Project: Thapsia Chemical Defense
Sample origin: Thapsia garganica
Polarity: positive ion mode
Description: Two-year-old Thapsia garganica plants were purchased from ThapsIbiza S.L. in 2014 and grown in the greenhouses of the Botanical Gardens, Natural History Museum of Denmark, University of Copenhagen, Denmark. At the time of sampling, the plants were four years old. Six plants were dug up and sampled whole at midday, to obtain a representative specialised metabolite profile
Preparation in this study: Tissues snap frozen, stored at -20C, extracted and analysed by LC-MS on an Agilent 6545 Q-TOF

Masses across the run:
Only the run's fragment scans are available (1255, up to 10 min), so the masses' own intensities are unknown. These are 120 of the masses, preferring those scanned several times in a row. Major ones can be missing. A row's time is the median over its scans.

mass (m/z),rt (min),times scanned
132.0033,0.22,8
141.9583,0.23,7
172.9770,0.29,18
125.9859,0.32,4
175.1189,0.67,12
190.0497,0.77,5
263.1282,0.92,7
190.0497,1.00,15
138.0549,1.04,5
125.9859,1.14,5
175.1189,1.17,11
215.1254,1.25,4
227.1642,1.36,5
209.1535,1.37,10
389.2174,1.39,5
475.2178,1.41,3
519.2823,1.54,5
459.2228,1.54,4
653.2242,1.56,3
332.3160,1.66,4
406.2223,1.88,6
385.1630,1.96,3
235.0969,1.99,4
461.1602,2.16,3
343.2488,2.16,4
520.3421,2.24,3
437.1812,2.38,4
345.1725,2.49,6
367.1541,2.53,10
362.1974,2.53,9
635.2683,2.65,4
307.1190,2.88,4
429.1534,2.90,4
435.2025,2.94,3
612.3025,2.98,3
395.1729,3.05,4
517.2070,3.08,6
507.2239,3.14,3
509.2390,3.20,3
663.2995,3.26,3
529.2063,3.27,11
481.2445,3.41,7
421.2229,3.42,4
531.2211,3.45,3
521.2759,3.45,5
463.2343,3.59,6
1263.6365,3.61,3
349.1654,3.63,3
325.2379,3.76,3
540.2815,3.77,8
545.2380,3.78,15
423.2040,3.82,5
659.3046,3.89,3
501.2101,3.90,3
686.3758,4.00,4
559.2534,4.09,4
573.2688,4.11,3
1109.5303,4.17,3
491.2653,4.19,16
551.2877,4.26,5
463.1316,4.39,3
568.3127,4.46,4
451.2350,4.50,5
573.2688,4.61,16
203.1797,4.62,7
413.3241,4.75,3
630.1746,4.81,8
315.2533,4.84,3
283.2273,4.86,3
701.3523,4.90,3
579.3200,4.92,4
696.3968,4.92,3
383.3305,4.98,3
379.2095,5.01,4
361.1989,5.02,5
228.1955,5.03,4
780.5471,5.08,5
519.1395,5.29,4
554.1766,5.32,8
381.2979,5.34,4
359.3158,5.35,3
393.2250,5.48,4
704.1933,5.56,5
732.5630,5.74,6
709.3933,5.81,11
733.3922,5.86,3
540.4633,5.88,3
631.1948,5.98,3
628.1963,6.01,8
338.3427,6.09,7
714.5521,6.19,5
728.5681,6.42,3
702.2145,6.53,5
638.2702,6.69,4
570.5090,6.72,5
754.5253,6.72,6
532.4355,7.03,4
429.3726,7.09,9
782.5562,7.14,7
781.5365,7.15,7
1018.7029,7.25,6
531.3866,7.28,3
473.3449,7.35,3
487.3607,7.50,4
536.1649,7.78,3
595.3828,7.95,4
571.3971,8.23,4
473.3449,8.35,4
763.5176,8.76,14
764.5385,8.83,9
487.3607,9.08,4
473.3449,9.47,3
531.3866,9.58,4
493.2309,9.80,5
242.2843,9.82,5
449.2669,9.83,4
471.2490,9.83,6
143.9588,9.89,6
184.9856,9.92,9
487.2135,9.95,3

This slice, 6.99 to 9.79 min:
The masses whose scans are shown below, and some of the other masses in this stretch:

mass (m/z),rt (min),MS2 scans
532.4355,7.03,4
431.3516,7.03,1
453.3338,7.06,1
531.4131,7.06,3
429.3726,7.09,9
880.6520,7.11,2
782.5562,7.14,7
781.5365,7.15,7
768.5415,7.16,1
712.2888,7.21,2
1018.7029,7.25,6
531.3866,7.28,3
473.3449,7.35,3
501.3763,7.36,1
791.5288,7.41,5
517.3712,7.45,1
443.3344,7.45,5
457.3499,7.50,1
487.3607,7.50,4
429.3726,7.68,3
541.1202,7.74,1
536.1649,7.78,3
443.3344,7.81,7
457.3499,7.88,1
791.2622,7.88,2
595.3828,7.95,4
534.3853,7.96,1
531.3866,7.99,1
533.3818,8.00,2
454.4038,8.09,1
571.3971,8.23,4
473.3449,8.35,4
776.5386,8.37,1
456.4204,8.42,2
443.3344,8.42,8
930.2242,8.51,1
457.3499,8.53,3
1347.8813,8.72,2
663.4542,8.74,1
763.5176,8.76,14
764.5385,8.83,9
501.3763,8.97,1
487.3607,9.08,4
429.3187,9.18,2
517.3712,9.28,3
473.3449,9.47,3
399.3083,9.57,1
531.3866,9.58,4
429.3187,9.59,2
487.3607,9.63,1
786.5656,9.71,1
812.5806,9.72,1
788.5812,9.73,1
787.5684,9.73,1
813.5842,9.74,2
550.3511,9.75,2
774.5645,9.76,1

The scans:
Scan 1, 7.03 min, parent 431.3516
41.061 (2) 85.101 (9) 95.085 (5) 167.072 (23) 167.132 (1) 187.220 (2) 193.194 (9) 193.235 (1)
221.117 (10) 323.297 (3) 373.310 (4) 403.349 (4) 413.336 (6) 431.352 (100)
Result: Tentative composition C28H47O3+. A better scan would help confirm this. (p = 0.79)

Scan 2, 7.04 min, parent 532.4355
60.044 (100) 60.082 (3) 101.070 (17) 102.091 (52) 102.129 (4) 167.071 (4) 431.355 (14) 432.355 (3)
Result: Fragments with one fitting formula: 102.091 C5H12NO+, 101.070 C4H9N2O+, 60.044 C2H6NO+. No confident formula. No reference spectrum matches.

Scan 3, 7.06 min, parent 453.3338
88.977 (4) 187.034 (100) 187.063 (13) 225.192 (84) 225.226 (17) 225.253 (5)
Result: Tentative composition C23H50O6P+. A better scan would help confirm this. Much of the strong signal is not assigned to this ion.

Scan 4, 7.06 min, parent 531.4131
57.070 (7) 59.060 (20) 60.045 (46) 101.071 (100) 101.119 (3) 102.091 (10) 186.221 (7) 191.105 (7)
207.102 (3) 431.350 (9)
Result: Fragments with one fitting formula: 102.091 C5H12NO+, 101.071 C4H9N2O+, 60.045 C2H6NO+, 59.060 C2H7N2+, 57.070 C4H9+. No confident formula. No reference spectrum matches.

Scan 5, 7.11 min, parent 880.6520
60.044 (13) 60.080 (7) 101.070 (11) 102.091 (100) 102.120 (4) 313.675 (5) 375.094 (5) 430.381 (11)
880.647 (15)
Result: Fragments with one fitting formula: 101.070 C4H9N2O+, 60.080 C3H10N+, 60.044 C2H6NO+. No confident formula. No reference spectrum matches.

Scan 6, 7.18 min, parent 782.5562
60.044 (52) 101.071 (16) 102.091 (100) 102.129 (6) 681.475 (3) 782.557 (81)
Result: Fragments with one fitting formula: 102.091 C5H12NO+, 101.071 C4H9N2O+, 60.044 C2H6NO+. No confident formula. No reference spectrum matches.

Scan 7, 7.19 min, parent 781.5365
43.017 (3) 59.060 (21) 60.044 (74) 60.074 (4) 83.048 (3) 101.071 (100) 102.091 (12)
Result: Fragments with one fitting formula: 102.091 C5H12NO+, 101.071 C4H9N2O+, 60.044 C2H6NO+, 59.060 C2H7N2+. No confident formula. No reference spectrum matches.

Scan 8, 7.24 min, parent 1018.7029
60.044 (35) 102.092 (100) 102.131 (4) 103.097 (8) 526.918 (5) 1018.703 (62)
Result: Fragments with one fitting formula: 102.092 C5H12NO+, 60.044 C2H6NO+. No confident formula. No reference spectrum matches.

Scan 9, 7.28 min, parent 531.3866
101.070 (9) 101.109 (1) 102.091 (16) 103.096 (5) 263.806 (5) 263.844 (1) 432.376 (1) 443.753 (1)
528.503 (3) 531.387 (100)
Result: Tentative composition C27H56NaO8+. Another ion of the same compound would help confirm this.

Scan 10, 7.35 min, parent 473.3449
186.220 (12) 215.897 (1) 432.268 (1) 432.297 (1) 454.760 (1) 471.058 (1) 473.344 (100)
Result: Tentative composition C24H50NaO7+. A better scan would help confirm this.

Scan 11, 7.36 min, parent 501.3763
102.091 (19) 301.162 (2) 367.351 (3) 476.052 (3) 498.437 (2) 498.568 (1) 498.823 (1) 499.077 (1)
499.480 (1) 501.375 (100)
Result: Tentative composition C26H54NaO7+. A better scan would help confirm this.

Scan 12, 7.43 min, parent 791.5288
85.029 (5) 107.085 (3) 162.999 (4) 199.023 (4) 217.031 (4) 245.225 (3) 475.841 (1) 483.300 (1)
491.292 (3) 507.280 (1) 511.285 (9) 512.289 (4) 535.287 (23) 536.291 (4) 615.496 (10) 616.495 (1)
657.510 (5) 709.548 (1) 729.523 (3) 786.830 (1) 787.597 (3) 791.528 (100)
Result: Losses from the precursor: C6H8O6 to 615.496. Fragments with one fitting formula: 107.085 C8H11+, 85.029 C4H5O2+. No confident formula. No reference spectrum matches.

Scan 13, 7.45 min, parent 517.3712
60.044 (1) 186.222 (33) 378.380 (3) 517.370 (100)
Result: Tentative composition C26H54NaO8+. A better scan would help confirm this.

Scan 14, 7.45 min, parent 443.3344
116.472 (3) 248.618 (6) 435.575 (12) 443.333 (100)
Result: Tentative composition C23H48NaO6+. A better scan would help confirm this.

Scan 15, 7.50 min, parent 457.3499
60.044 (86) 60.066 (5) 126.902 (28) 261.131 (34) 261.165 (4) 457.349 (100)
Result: Composition C24H50NaO6+; not identified further. A better scan would help confirm this.

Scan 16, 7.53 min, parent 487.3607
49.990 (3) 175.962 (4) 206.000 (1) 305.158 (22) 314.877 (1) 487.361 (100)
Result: Likely formula C25H52O7 ([M+Na]+, ion C25H52NaO7+). (p = 0.80).
Structure candidates for C25H52O7 [M+Na]+, most likely first:
CCCCCCCCCCCCCOCCOCCOCCOCCOCCOCCO: 0.47
CC(C)CCCCCCCCCCOCCOCCOCCOCCOCCOCCO: 0.04
none of these: 0.49

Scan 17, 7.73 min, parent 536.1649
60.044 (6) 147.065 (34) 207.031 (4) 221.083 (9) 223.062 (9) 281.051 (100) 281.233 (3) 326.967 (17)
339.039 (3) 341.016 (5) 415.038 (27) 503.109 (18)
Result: Likely siloxane background ion. (p = 0.95)

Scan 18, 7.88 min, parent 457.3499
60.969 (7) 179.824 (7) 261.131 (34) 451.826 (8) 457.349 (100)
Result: Tentative composition C24H50NaO6+. (p = 0.54)

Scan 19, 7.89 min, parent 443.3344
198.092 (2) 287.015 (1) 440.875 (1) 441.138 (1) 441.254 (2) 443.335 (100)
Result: Tentative composition C23H48NaO6+. A better scan would help confirm this.

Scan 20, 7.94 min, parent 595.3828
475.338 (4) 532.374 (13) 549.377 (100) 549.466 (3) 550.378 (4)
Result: Losses from the precursor: CH2O2 to 549.377. Tentative formulas, best first: C32H52N4NaO5+ 0.11. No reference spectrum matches.

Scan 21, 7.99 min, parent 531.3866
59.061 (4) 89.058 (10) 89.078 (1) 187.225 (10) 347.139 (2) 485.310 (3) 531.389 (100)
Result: Tentative composition C27H56NaO8+. Another ion of the same compound would help confirm this.

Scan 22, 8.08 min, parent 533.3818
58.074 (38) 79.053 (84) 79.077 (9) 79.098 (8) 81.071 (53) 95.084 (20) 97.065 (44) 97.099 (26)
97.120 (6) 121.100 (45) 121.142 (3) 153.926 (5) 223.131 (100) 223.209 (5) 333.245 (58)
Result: Fragments with one fitting formula: 121.100 C9H13+, 97.065 C6H9O+, 79.053 C6H7+. No confident formula. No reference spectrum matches.

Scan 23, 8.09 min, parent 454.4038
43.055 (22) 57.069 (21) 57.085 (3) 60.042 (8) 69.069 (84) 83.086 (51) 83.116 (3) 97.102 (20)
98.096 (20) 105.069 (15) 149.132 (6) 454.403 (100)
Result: Tentative composition C31H52NO+. A better scan would help confirm this. (p = 0.86)

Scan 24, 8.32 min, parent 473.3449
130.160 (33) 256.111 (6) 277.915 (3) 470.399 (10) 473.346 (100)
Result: Tentative composition C24H50NaO7+. A better scan would help confirm this.

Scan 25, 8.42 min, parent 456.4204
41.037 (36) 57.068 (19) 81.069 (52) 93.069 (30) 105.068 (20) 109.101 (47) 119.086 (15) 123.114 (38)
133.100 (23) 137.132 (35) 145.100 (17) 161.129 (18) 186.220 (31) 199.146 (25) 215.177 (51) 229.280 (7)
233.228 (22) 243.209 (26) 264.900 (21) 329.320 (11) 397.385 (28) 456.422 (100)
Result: Fragments with one fitting formula: 137.132 C10H17+, 133.100 C10H13+, 109.101 C8H13+, 93.069 C7H9+, 81.069 C6H9+. No confident formula. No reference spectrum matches.

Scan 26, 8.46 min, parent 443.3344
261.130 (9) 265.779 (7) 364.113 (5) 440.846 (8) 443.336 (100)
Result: Tentative composition C23H48NaO6+. A better scan would help confirm this.

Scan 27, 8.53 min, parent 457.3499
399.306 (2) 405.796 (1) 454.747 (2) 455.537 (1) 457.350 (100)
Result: Tentative composition C24H50NaO6+. A better scan would help confirm this.

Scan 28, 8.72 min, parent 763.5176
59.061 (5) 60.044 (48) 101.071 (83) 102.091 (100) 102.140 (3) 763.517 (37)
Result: Fragments with one fitting formula: 102.091 C5H12NO+, 101.071 C4H9N2O+, 60.044 C2H6NO+. No confident formula. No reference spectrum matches.

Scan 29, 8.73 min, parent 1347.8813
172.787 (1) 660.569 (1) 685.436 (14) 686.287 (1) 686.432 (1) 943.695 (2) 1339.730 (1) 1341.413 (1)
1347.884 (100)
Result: Composition C84H126NaO8P2+; not identified further. Another ion of the same compound would help confirm this.

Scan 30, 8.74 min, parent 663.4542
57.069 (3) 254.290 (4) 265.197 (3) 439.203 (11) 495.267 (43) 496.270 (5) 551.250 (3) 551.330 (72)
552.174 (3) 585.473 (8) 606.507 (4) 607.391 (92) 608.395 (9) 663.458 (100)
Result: Fragments: 607.391 C38H56O4P+, 551.330 C34H48O4P+, 495.267 C30H40O4P+. Tentative: Tris(2,4-di-tert-butylphenyl)phosphate (C42H63O4P, [M+H]+), CC(C)(C)c1ccc(OP(=O)(Oc2ccc(C(C)(C)C)cc2C(C)(C)C)Oc2ccc(C(C)(C)C)cc2C(C)(C)C)c(C(C)(C)C)c1, or a close isomer.

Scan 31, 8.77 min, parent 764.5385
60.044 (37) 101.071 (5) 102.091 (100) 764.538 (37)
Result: Fragments with one fitting formula: 102.091 C5H12NO+, 60.044 C2H6NO+. No confident formula. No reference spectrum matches.

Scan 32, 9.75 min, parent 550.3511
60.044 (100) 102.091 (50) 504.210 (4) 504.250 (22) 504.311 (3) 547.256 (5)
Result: Fragments with one fitting formula: 60.044 C2H6NO+. Tentative formulas, best first: C27H53NO8P+ 0.39. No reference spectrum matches.

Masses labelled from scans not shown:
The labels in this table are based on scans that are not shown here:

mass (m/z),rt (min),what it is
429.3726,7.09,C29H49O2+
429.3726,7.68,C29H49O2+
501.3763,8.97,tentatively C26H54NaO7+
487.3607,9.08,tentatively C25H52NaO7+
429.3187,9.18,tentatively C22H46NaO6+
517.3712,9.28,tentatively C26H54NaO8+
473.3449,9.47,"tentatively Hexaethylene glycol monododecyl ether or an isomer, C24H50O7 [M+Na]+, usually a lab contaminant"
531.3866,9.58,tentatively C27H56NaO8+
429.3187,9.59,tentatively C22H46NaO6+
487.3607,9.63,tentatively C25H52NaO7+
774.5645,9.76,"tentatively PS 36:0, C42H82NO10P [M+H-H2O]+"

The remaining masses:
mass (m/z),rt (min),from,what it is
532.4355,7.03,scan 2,unknown
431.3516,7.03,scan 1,tentatively C28H47O3+
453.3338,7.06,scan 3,tentatively C23H50O6P+ (the spectrum may be mixed)
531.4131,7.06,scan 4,unknown
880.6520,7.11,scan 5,unknown
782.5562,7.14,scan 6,unknown
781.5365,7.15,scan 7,unknown
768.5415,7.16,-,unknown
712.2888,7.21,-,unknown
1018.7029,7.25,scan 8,unknown
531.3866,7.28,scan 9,tentatively C27H56NaO8+
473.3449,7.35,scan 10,tentatively C24H50NaO7+
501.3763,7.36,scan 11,tentatively C26H54NaO7+
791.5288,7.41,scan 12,unknown
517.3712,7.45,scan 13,tentatively C26H54NaO8+
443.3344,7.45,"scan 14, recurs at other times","tentatively C23H48NaO6+ (perhaps background, or a peak's tail)"
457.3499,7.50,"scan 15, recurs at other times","probably C24H50NaO6+ (perhaps background, or a peak's tail)"
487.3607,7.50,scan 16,probably C25H52O7 [M+Na]+
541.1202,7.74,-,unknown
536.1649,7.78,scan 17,probably a siloxane background ion
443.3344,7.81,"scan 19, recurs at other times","tentatively C23H48NaO6+ (perhaps background, or a peak's tail)"
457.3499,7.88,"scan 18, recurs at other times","tentatively C24H50NaO6+ (perhaps background, or a peak's tail)"
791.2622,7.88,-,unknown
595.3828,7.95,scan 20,unknown
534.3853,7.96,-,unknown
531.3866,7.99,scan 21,tentatively C27H56NaO8+
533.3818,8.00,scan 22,unknown
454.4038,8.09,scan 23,tentatively C31H52NO+
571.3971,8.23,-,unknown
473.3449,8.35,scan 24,tentatively C24H50NaO7+
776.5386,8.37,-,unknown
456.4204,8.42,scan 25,unknown
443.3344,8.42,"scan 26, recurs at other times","tentatively C23H48NaO6+ (perhaps background, or a peak's tail)"
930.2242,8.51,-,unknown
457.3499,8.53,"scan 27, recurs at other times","tentatively C24H50NaO6+ (perhaps background, or a peak's tail)"
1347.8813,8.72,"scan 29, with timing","probably [2M+Na]+ of the molecule that gives 663.4542 (tentatively Tris(2,4-di-tert-butylphenyl)phosphate or an isomer), usually a lab contaminant"
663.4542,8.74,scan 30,"tentatively Tris(2,4-di-tert-butylphenyl)phosphate or an isomer, C42H63O4P [M+H]+, usually a lab contaminant"
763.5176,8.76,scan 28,unknown
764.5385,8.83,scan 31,unknown
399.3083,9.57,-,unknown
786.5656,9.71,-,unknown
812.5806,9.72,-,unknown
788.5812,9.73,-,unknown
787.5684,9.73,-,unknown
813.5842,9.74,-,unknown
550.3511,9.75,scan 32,unknown

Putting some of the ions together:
- At 8.74 min, 2 masses probably come from one molecule, tentatively Tris(2,4-di-tert-butylphenyl)phosphate or an isomer (C42H63O4P), usually a lab contaminant: 663.4542 [M+H]+ and 1347.8813 [2M+Na]+.